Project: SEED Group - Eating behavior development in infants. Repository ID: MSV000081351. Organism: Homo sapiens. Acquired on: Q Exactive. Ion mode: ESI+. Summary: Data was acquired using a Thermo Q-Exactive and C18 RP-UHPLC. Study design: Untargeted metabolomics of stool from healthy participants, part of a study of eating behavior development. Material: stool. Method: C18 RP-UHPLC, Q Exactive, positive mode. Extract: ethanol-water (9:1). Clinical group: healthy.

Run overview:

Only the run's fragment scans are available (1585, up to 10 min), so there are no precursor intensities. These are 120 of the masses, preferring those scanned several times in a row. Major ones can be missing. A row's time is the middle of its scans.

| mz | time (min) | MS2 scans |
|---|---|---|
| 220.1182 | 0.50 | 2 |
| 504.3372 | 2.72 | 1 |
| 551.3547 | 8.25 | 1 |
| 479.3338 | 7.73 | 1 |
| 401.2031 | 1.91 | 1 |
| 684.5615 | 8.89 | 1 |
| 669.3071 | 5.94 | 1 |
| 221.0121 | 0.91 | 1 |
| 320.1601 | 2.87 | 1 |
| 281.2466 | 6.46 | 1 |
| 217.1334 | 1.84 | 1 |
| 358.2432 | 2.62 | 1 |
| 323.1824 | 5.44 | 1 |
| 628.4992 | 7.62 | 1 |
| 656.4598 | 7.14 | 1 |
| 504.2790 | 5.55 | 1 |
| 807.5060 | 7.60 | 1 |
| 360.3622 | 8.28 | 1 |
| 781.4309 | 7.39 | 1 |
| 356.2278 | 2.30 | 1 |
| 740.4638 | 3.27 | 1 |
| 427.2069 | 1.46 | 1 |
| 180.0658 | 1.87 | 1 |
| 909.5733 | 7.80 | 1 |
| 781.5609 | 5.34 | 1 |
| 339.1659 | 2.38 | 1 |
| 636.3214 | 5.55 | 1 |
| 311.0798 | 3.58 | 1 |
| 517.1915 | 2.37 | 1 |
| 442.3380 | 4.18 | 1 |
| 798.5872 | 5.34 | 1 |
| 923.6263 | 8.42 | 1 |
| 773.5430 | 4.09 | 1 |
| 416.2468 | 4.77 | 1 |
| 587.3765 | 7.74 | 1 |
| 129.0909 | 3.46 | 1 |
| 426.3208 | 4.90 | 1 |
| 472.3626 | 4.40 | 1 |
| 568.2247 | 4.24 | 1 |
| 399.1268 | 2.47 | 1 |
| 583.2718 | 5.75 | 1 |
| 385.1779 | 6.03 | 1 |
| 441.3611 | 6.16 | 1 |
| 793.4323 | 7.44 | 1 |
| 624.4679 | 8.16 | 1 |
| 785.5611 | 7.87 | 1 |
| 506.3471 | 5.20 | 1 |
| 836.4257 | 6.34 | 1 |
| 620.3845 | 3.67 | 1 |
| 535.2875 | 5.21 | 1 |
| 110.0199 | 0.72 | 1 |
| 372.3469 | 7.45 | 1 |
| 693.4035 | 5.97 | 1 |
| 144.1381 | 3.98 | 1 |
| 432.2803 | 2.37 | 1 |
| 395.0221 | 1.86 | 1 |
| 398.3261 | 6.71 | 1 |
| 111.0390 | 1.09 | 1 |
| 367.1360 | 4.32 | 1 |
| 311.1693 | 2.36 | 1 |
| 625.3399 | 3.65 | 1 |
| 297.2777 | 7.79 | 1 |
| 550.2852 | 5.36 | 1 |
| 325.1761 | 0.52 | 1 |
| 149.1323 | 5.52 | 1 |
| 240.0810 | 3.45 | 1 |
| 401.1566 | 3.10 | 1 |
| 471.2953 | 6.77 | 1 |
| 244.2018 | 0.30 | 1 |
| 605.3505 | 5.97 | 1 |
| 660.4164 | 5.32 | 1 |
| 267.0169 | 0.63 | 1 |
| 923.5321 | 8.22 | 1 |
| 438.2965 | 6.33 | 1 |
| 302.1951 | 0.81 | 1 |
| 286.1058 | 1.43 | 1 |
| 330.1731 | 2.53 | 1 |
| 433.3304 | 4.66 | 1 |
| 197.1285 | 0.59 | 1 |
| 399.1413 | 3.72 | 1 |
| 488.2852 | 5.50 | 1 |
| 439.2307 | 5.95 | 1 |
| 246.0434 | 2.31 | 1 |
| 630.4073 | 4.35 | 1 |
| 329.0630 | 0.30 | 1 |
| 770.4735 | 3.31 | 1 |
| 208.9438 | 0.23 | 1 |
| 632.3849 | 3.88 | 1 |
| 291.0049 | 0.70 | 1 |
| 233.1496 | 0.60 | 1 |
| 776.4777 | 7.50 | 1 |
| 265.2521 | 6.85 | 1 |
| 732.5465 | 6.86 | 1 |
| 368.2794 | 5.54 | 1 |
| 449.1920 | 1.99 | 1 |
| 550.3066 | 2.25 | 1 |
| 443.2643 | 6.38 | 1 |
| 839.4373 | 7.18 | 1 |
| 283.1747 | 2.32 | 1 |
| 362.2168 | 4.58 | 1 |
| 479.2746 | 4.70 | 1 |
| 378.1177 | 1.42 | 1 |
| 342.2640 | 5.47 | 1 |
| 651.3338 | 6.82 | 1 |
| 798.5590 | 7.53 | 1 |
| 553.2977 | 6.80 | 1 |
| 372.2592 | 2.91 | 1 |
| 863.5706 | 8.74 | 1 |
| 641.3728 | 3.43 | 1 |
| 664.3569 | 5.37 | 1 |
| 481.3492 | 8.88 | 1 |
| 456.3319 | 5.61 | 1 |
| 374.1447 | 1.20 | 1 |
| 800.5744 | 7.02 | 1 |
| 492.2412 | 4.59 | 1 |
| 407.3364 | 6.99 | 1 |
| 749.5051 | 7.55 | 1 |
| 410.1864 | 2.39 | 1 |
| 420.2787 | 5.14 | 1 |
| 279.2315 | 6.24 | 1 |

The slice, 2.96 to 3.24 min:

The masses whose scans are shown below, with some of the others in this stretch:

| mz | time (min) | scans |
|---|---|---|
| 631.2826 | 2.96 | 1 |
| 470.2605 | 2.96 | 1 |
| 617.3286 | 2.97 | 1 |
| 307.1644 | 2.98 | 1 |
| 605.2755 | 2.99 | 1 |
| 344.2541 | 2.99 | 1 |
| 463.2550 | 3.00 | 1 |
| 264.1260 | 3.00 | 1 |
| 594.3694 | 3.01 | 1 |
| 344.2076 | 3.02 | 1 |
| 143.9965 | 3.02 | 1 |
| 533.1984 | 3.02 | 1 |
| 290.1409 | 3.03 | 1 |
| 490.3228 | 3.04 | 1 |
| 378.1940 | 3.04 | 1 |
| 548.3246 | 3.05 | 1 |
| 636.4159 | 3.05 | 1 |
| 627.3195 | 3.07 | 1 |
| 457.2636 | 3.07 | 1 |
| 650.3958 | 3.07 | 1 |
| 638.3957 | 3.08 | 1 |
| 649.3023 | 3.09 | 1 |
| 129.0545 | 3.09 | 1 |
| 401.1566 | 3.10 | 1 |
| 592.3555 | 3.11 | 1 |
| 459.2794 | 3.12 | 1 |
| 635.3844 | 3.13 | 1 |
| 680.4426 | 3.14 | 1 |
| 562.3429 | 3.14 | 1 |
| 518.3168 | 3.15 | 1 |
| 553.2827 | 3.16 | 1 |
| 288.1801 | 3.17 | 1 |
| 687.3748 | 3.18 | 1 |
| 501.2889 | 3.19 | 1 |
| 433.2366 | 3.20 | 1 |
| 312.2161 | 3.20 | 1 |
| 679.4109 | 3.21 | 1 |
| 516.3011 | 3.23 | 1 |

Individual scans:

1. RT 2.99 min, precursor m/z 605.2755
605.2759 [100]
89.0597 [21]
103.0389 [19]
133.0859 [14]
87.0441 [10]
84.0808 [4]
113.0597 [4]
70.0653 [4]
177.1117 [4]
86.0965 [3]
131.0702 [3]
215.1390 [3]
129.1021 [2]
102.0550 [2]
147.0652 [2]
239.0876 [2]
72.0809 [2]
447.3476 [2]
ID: Formula candidates: C23H45N2O16+ 0.81. Under C23H45N2O16+: peaks explained: 239.0876 C7H15N2O7+, 215.1390 C10H19N2O3+, 177.1117 C8H17O4+, 147.0652 C6H11O4+, 131.0702 C6H11O3+, 129.1021 C6H13N2O+, 113.0597 C6H9O2+, 103.0389 C4H7O3+, 102.0550 C4H8NO2+, 89.0597 C4H9O2+, 87.0441 C4H7O2+, 86.0965 C5H12N+, 84.0808 C5H10N+, 72.0809 C4H10N+, 70.0653 C4H8N+.

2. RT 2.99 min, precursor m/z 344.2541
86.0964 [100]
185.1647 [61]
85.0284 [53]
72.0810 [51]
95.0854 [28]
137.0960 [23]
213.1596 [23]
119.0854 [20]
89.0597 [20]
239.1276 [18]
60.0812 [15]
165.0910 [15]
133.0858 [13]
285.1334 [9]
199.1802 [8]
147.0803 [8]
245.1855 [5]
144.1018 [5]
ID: Ion C17H34N3O4+, likely [M+H]+ of C17H33N3O4; structure open. This scan alone may not settle the call. Confidence 0.92.
Fragment ions:
- 245.1855 C12H25N2O3+
- 213.1596 C11H21N2O2+
- 199.1802 C11H23N2O+
- 185.1647 C10H21N2O+
- 165.0910 C10H13O2+
- 147.0803 C10H11O+
- 144.1018 C7H14NO2+
- 137.0960 C9H13O+
- 119.0854 C9H11+
- 95.0854 C7H11+
- 86.0964 C5H12N+
- 85.0284 C4H5O2+
- 72.0810 C4H10N+
- 60.0812 C3H10N+

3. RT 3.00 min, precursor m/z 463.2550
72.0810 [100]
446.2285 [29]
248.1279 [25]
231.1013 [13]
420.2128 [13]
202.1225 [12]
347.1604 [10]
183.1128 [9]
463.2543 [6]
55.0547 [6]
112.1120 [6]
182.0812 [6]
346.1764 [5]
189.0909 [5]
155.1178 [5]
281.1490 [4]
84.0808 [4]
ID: Ion C23H35N4O6+, likely [M+H]+ of C23H34N4O6; structure open. Confidence 0.88.
Fragment ions:
- 463.2543 C23H35N4O6+ precursor
- 446.2285 C23H32N3O6+
- 420.2128 C21H30N3O6+
- 347.1604 C18H23N2O5+
- 346.1764 C18H24N3O4+
- 281.1490 C14H21N2O4+
- 248.1279 C14H18NO3+
- 231.1013 C14H15O3+
- 202.1225 C13H16NO+
- 189.0909 C12H13O2+
- 183.1128 C9H15N2O2+
- 182.0812 C9H12NO3+
- 155.1178 C8H15N2O+
- 112.1120 C7H14N+
- 84.0808 C5H10N+
- 72.0810 C4H10N+
- 55.0547 C4H7+

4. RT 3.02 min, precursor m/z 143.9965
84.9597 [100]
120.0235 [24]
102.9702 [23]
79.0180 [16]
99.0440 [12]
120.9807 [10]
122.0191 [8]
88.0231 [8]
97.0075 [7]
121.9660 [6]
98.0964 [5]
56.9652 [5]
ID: Likely inorganic or metal-containing ion. This scan alone may not settle the call. Confidence 0.78.

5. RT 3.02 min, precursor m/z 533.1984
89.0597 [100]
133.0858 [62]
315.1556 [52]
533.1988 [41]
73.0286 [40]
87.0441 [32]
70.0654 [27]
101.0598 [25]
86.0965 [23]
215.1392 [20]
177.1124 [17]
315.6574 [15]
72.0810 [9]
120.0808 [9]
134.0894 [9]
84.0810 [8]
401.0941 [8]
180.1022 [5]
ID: Formula candidates: C22H33N2O13+ 0.52. Under C22H33N2O13+: fragments: 315.1556 C14H23N2O6+, 215.1392 C10H19N2O3+, 180.1022 C10H14NO2+, 177.1124 C8H17O4+, 120.0808 C8H10N+, 101.0598 C5H9O2+, 89.0597 C4H9O2+, 87.0441 C4H7O2+, 86.0965 C5H12N+, 84.0810 C5H10N+, 73.0286 C3H5O2+, 72.0810 C4H10N+, 70.0654 C4H8N+.

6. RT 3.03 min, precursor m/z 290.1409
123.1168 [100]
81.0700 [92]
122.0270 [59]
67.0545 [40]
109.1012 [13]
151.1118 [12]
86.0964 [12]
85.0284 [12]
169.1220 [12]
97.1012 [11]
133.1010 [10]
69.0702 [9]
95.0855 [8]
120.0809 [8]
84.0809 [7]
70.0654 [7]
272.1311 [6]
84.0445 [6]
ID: Ion C13H24NO4S+, likely [M+H]+ of C13H23NO4S; structure open. Confidence 0.76. Class: Carboxylic acids and derivatives.
Fragment ions:
- 272.1311 C13H22NO3S+
- 169.1220 C10H17O2+
- 151.1118 C10H15O+
- 123.1168 C9H15+
- 122.0270 C3H8NO2S+
- 120.0809 C8H10N+
- 109.1012 C8H13+
- 97.1012 C7H13+
- 95.0855 C7H11+
- 86.0964 C5H12N+
- 85.0284 C4H5O2+
- 84.0809 C5H10N+
- 84.0445 C4H6NO+
- 81.0700 C6H9+
- 70.0654 C4H8N+
- 69.0702 C5H9+
- 67.0545 C5H7+

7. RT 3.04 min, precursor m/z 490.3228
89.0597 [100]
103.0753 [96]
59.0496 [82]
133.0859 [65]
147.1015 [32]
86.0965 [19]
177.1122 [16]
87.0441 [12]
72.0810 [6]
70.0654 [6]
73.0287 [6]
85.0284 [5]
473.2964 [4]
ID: Likely COCCOCCOCCOCCOCCOCCOCCOCCOCCOCCO (C21H44O11, [M+NH4]+). Confidence 0.72.
Structure candidates for C21H44O11 [M+NH4]+, most likely first:
- COCCOCCOCCOCCOCCOCCOCCOCCOCCOCCO 0.72
- not listed 0.28
Fragment ions:
- 473.2964 C21H45O11+
- 177.1122 C8H17O4+
- 147.1015 C7H15O3+ (piece *CCOCCOCCOC)
- 103.0753 C5H11O2+ (piece *CCOCCOC)
- 89.0597 C4H9O2+
- 87.0441 C4H7O2+
- 85.0284 C4H5O2+
- 73.0287 C3H5O2+
- 59.0496 C3H7O+

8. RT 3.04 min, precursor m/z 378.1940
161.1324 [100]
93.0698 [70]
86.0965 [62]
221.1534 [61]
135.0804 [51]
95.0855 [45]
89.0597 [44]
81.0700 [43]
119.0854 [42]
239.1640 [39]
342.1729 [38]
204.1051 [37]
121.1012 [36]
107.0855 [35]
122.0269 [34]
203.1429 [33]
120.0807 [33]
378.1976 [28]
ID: Ion C17H32NO6S+, likely [M+H]+ of C17H31NO6S; structure open. Confidence 0.93. Class: Carboxylic acids and derivatives.
Fragment ions:
- 378.1976 C17H32NO6S+ precursor
- 342.1729 C17H28NO4S+
- 239.1640 C14H23O3+
- 221.1534 C14H21O2+
- 204.1051 C9H18NO2S+
- 203.1429 C14H19O+
- 161.1324 C12H17+
- 135.0804 C9H11O+
- 122.0269 C3H8NO2S+
- 121.1012 C9H13+
- 120.0807 C8H10N+
- 119.0854 C9H11+
- 107.0855 C8H11+
- 95.0855 C7H11+
- 93.0698 C7H9+
- 89.0597 C4H9O2+
- 86.0965 C5H12N+
- 81.0700 C6H9+

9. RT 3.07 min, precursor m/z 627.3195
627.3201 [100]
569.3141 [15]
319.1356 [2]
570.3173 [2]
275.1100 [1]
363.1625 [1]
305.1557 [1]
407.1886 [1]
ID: Ion formula probably C26H52NaO15+. This scan alone may not settle the call. Confidence 0.70.
Fragment ions:
- 627.3201 C26H52NaO15+ precursor
- 407.1886 C16H32NaO10+
- 363.1625 C14H28NaO9+
- 319.1356 C12H24NaO8+
- 305.1557 C12H26NaO7+
- 275.1100 C10H20NaO7+

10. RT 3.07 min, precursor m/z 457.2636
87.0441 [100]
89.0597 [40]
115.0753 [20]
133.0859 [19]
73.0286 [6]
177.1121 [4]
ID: Composition C20H41O11+; not identified further. Confidence 0.96.
Fragment ions:
- 177.1121 C8H17O4+
- 115.0753 C6H11O2+
- 89.0597 C4H9O2+
- 87.0441 C4H7O2+
- 73.0286 C3H5O2+

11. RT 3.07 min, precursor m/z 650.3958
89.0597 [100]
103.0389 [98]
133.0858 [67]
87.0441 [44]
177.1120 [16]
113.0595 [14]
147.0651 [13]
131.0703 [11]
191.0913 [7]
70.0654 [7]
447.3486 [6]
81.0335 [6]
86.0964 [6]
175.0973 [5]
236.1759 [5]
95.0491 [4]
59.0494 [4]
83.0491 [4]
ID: Ion C28H60NO15+, likely [M+NH4]+ of C28H56O15; structure open. Confidence 0.98.
Structure candidates for C28H56O15 [M+NH4]+, most likely first:
- CCOC(=O)COCCOCCOCCOCCOCCOCCOCCOCCOCCOCCOCCOCCO (in silico) 0.06
- COC(=O)CCOCCOCCOCCOCCOCCOCCOCCOCCOCCOCCOCCOCCO 0.04
- not listed 0.90
Fragment ions:
- 191.0913 C8H15O5+
- 177.1120 C8H17O4+
- 175.0973 C8H15O4+
- 147.0651 C6H11O4+
- 131.0703 C6H11O3+
- 113.0595 C6H9O2+
- 103.0389 C4H7O3+
- 95.0491 C6H7O+
- 89.0597 C4H9O2+
- 87.0441 C4H7O2+
- 83.0491 C5H7O+
- 81.0335 C5H5O+
- 59.0494 C3H7O+

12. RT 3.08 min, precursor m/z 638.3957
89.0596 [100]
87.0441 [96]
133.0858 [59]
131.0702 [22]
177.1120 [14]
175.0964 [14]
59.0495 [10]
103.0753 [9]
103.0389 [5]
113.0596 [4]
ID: Ion C27H60NO15+, likely [M+NH4]+ of C27H56O15; structure open. Confidence 0.72.
Fragment ions:
- 177.1120 C8H17O4+
- 175.0964 C8H15O4+
- 131.0702 C6H11O3+
- 113.0596 C6H9O2+
- 103.0753 C5H11O2+
- 103.0389 C4H7O3+
- 89.0596 C4H9O2+
- 87.0441 C4H7O2+
- 59.0495 C3H7O+

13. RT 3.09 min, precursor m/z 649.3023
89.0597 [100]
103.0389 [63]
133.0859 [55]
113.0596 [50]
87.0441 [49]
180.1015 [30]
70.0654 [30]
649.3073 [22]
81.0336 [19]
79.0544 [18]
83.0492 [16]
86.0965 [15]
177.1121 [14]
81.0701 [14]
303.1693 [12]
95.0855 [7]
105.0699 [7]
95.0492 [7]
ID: Small ions: 113.0596 C6H9O2+, 105.0699 C8H9+, 103.0389 C4H7O3+, 95.0855 C7H11+, 95.0492 C6H7O+, 89.0597 C4H9O2+, 87.0441 C4H7O2+, 86.0965 C5H12N+, 83.0492 C5H7O+, 81.0701 C6H9+, 81.0336 C5H5O+, 79.0544 C6H7+, 70.0654 C4H8N+. Commonly read as 89.0597 (polyethylene glycol unit), 86.0965 (leucine or isoleucine immonium), 70.0654 (proline immonium), though other structures fit. Formula candidates: C25H49N2O17+ 0.23.

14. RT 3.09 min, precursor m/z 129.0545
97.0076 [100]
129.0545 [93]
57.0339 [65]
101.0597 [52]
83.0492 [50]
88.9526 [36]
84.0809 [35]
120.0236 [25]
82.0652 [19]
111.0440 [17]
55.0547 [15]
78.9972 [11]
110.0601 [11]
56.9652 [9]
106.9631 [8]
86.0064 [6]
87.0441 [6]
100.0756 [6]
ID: Mass differences fit H2O to 111.0440, CO to 101.0597, CH2O2 to 83.0492, C2H2O3 to 55.0547. Small ions: 111.0440 C6H7O2+, 101.0597 C5H9O2+, 87.0441 C4H7O2+, 83.0492 C5H7O+, 57.0339 C3H5O+, 55.0547 C4H7+.

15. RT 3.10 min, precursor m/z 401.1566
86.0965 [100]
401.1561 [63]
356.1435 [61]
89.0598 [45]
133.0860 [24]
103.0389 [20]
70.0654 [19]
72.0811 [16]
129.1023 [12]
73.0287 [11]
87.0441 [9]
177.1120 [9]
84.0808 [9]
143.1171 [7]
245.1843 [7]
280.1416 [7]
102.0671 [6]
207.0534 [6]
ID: Small ions: 129.1023 C6H13N2O+, 103.0389 C4H7O3+, 89.0598 C4H9O2+, 87.0441 C4H7O2+, 86.0965 C5H12N+, 84.0808 C5H10N+, 73.0287 C3H5O2+, 72.0811 C4H10N+, 70.0654 C4H8N+. Commonly read as 89.0598 (polyethylene glycol unit), 86.0965 (leucine or isoleucine immonium), 70.0654 (proline immonium), though other structures fit.

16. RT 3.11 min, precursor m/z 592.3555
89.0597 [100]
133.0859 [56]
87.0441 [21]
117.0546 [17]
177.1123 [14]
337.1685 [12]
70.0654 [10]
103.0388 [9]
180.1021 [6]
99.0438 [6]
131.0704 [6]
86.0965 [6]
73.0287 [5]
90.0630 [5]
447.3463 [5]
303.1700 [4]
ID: Ion C25H54NO14+, likely [M+NH4]+ of C25H50O14; structure open. Confidence 0.81.
Structure candidates for C25H50O14 [M+NH4]+, most likely first:
- O=C(O)CCOCCOCCOCCOCCOCCOCCOCCOCCOCCOCCOCCO 0.13
- O=COCCOCCOCCOCCOCCOCCOCCOCCOCCOCCOCCOCCO (in silico) 0.12
- COC(=O)COCCOCCOCCOCCOCCOCCOCCOCCOCCOCCOCCO 0.09
- not listed 0.66
Fragment ions:
- 180.1021 C10H14NO2+
- 177.1123 C8H17O4+
- 131.0704 C6H11O3+
- 117.0546 C5H9O3+
- 103.0388 C4H7O3+
- 99.0438 C5H7O2+
- 89.0597 C4H9O2+
- 87.0441 C4H7O2+
- 73.0287 C3H5O2+

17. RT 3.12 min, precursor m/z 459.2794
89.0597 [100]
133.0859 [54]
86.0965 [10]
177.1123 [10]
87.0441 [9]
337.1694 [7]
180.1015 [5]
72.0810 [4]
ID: Small ions: 89.0597 C4H9O2+, 87.0441 C4H7O2+, 86.0965 C5H12N+. Commonly read as 89.0597 (polyethylene glycol unit), though other structures fit.

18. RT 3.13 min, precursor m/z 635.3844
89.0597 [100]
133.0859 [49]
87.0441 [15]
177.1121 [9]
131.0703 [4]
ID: Likely HO-PEG14-OH, OCCOCCOCCOCCOCCOCCOCCOCCOCCOCCOCCOCCOCCOCCO (C28H58O15, [M+H]+). Confidence 0.83.
Structure candidates for C28H58O15 [M+H]+, most likely first:
- HO-PEG14-OH, OCCOCCOCCOCCOCCOCCOCCOCCOCCOCCOCCOCCOCCOCCO 0.83
- not listed 0.17
Fragment ions:
- 177.1121 C8H17O4+ (piece *CCOCCOCCOCCO)
- 131.0703 C6H11O3+
- 89.0597 C4H9O2+ (piece *CCOCCO)
- 87.0441 C4H7O2+

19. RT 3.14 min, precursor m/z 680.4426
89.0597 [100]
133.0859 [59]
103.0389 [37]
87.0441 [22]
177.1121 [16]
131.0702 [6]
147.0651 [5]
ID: [M+NH4]+ of C30H62O15; a weak lead is OCCOCCOCCOCCOCCOCCOCCCCOCCOCCOCCOCCOCCOCCOCCO or something close to it. Confidence 0.52. Class: Organooxygen compounds.
Fragment ions:
- 177.1121 C8H17O4+
- 147.0651 C6H11O4+
- 131.0702 C6H11O3+
- 103.0389 C4H7O3+
- 89.0597 C4H9O2+
- 87.0441 C4H7O2+

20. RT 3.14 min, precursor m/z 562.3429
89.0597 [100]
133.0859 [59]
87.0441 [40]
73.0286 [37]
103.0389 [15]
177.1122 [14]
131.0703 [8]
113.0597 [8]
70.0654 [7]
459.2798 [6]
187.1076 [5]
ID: Ion C24H52NO13+, likely [M+NH4]+ of C24H48O13; structure open. Confidence 0.92.
Structure candidates for C24H48O13 [M+NH4]+, most likely first:
- COC(=O)CCOCCOCCOCCOCCOCCOCCOCCOCCOCCOCCO 0.40
- O=C(O)CCCOCCOCCOCCOCCOCCOCCOCCOCCOCCOCCO (in silico) 0.04
- not listed 0.56
Fragment ions:
- 459.2798 C20H43O11+
- 177.1122 C8H17O4+
- 131.0703 C6H11O3+
- 113.0597 C6H9O2+
- 103.0389 C4H7O3+
- 89.0597 C4H9O2+
- 87.0441 C4H7O2+
- 73.0286 C3H5O2+

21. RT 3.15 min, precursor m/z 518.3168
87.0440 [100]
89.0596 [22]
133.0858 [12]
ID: Ion C22H48NO12+, likely [M+NH4]+ of C22H44O12; structure open. Confidence 1.00. Class: Carboxylic acids and derivatives.
Structure candidates for C22H44O12 [M+NH4]+, most likely first:
- CC(=O)OCCOCCOCCOCCOCCOCCOCCOCCOCCOCCO (in silico) 0.21
- COC(=O)CCOCCOCCOCCOCCOCCOCCOCCOCCOCCO 0.03
- not listed 0.76
Fragment ions:
- 89.0596 C4H9O2+
- 87.0440 C4H7O2+

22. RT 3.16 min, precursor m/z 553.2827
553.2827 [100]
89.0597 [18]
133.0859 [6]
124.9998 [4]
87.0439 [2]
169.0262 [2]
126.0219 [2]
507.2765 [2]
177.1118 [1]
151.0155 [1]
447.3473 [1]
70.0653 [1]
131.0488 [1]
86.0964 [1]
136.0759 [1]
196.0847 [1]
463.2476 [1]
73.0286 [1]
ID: Ion C23H46NaO13+, likely [M+Na]+ of C23H46O13; structure open. Confidence 0.82. Class: Carboxylic acids and derivatives. This ion alone may not settle the call.
Fragment ions:
- 553.2827 C23H46NaO13+ precursor
- 507.2765 C22H44NaO11+
- 177.1118 C8H17O4+
- 131.0488 C9H7O+
- 89.0597 C4H9O2+
- 87.0439 C4H7O2+
- 73.0286 C3H5O2+

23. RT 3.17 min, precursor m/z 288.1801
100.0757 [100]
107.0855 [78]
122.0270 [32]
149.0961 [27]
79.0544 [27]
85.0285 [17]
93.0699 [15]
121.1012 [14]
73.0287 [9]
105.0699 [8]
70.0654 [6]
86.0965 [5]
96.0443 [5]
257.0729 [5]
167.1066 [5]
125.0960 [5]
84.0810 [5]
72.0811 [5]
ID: Composition C14H26NO5+; not identified further. Confidence 0.94.
Fragment ions:
- 167.1066 C10H15O2+
- 149.0961 C10H13O+
- 125.0960 C8H13O+
- 121.1012 C9H13+
- 107.0855 C8H11+
- 105.0699 C8H9+
- 100.0757 C5H10NO+
- 96.0443 C5H6NO+
- 93.0699 C7H9+
- 86.0965 C5H12N+
- 85.0285 C4H5O2+
- 84.0810 C5H10N+
- 79.0544 C6H7+
- 73.0287 C3H5O2+
- 72.0811 C4H10N+
- 70.0654 C4H8N+

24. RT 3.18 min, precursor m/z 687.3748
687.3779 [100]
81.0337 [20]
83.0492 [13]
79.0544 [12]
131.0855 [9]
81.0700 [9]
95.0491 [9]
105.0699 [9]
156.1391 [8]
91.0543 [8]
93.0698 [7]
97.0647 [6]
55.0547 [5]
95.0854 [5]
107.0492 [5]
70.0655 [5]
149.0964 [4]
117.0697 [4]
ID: Small ions: 156.1391 C9H18NO+, 149.0964 C10H13O+, 131.0855 C10H11+, 117.0697 C9H9+, 107.0492 C7H7O+, 105.0699 C8H9+, 97.0647 C6H9O+, 95.0854 C7H11+, 95.0491 C6H7O+, 93.0698 C7H9+, 91.0543 C7H7+, 83.0492 C5H7O+, 81.0700 C6H9+, 81.0337 C5H5O+, 79.0544 C6H7+, 70.0655 C4H8N+, 55.0547 C4H7+. Commonly read as 91.0543 (benzyl or tropylium), 70.0655 (proline immonium), though other structures fit.

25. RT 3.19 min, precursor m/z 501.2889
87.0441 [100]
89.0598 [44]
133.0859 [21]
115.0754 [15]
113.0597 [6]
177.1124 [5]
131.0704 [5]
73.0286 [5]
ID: Appears at about the same time as scan 21, and the two masses fit one molecule, C22H44O12, as [M+NH4]+ there and [M+H]+ here. So this ion is probably C22H45O12+.
Fragment ions:
- 177.1124 C8H17O4+
- 131.0704 C6H11O3+
- 115.0754 C6H11O2+
- 113.0597 C6H9O2+
- 89.0598 C4H9O2+
- 87.0441 C4H7O2+
- 73.0286 C3H5O2+

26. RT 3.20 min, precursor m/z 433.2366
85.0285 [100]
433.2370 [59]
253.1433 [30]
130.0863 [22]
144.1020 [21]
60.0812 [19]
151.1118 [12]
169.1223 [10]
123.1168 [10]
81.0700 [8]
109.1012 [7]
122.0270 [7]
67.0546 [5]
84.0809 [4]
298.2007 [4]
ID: Ion C20H37N2O6S+, likely [M+H]+ of C20H36N2O6S; structure open. Confidence 0.93.
Structure candidates for C20H36N2O6S [M+H]+, most likely first:
- CCCCCC=CC(CC(=O)OC(CC(=O)[O-])C[N+](C)(C)C)SCC(N)C(=O)O (in silico) 0.14
- CCCCCC=CC(CC(=O)OC(CCC(=O)[O-])[N+](C)(C)C)SCC(N)C(=O)O (in silico) 0.03
- not listed 0.83
Fragment ions:
- 433.2370 C20H37N2O6S+ precursor
- 298.2007 C16H28NO4+
- 253.1433 C14H21O4+
- 169.1223 C10H17O2+
- 151.1118 C10H15O+
- 144.1020 C7H14NO2+
- 130.0863 C6H12NO2+
- 123.1168 C9H15+
- 122.0270 C3H8NO2S+
- 109.1012 C8H13+
- 85.0285 C4H5O2+
- 84.0809 C5H10N+
- 81.0700 C6H9+
- 67.0546 C5H7+
- 60.0812 C3H10N+

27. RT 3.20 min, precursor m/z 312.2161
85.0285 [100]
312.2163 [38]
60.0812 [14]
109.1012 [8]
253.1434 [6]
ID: [M+H]+ of CAR 10:2, C17H29NO4 (rule-based lipid annotation).
Fragment ions:
- 312.2163 C17H30NO4+ precursor
- 253.1434 C14H21O4+
- 109.1012 C8H13+
- 85.0285 C4H5O2+
- 60.0812 C3H10N+

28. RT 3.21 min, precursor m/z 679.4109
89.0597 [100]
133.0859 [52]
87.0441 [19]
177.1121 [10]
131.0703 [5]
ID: Likely HO-PEG15-OH, OCCOCCOCCOCCOCCOCCOCCOCCOCCOCCOCCOCCOCCOCCOCCO (C30H62O16, [M+H]+). Confidence 0.86. Class: Organooxygen compounds.
Structure candidates for C30H62O16 [M+H]+, most likely first:
- HO-PEG15-OH, OCCOCCOCCOCCOCCOCCOCCOCCOCCOCCOCCOCCOCCOCCOCCO 0.86
- not listed 0.14
Fragment ions:
- 177.1121 C8H17O4+ (piece *CCOCCOCCOCCO)
- 131.0703 C6H11O3+
- 89.0597 C4H9O2+ (piece *CCOCCO)
- 87.0441 C4H7O2+

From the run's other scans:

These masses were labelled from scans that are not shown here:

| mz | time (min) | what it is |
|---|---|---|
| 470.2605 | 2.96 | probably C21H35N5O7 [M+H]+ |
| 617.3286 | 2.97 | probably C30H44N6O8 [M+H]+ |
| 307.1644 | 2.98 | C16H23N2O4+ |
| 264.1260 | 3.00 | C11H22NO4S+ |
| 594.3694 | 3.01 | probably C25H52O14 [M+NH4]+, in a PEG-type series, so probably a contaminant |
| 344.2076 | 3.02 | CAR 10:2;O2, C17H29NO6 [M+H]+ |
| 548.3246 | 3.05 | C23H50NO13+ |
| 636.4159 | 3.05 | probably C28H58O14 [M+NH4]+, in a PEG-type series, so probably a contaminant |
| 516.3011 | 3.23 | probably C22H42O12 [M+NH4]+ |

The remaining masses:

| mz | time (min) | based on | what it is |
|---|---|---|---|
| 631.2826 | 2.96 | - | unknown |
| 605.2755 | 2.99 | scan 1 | unknown |
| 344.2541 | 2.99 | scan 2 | probably C17H33N3O4 [M+H]+ |
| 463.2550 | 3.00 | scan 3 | probably C23H34N4O6 [M+H]+ |
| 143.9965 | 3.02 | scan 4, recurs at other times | probably an inorganic or metal-containing ion (perhaps background, or a peak's tail) |
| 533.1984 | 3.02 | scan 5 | unknown |
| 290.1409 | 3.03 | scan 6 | probably C13H23NO4S [M+H]+ |
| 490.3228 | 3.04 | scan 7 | likely COCCOCCOCCOCCOCCOCCOCCOCCOCCOCCO, C21H44O11 [M+NH4]+, usually a lab contaminant |
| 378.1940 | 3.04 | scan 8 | probably C17H31NO6S [M+H]+ |
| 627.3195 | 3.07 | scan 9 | tentatively C26H52NaO15+ |
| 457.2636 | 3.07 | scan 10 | C20H41O11+ |
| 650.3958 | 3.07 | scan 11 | probably C28H56O15 [M+NH4]+, in a PEG-type series, so probably a contaminant |
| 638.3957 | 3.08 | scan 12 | probably C27H56O15 [M+NH4]+, in a PEG-type series, so probably a contaminant |
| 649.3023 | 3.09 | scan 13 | unknown |
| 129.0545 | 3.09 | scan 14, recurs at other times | unknown (perhaps background, or a peak's tail) |
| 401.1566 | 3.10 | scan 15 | unknown |
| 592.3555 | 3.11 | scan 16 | probably C25H50O14 [M+NH4]+ |
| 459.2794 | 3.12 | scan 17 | unknown |
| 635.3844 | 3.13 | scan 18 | likely HO-PEG14-OH, C28H58O15 [M+H]+, usually a lab contaminant |
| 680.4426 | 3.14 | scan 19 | tentatively OCCOCCOCCOCCOCCOCCOCCCCOCCOCCOCCOCCOCCOCCOCCO or an isomer, C30H62O15 [M+NH4]+, usually a lab contaminant |
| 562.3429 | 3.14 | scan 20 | probably C24H48O13 [M+NH4]+, in a PEG-type series, so probably a contaminant |
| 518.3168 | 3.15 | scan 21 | probably C22H44O12 [M+NH4]+, in a PEG-type series, so probably a contaminant |
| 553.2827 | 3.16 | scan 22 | probably C23H46O13 [M+Na]+ |
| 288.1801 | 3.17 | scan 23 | C14H26NO5+ |
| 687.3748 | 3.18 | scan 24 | unknown |
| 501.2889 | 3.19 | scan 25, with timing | probably [M+H]+ of the molecule that gives 518.3168 (C22H44O12), in a PEG-type series, so probably a contaminant |
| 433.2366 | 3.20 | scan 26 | probably C20H36N2O6S [M+H]+ |
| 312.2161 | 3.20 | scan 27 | CAR 10:2, C17H29NO4 [M+H]+ |
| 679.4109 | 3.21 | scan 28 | likely HO-PEG15-OH, C30H62O16 [M+H]+, usually a lab contaminant |

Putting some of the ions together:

- At 3.15 min, 2 masses probably come from one molecule, C22H44O12, in a PEG-type series, so probably a contaminant: 518.3168 [M+NH4]+ and 501.2889 [M+H]+.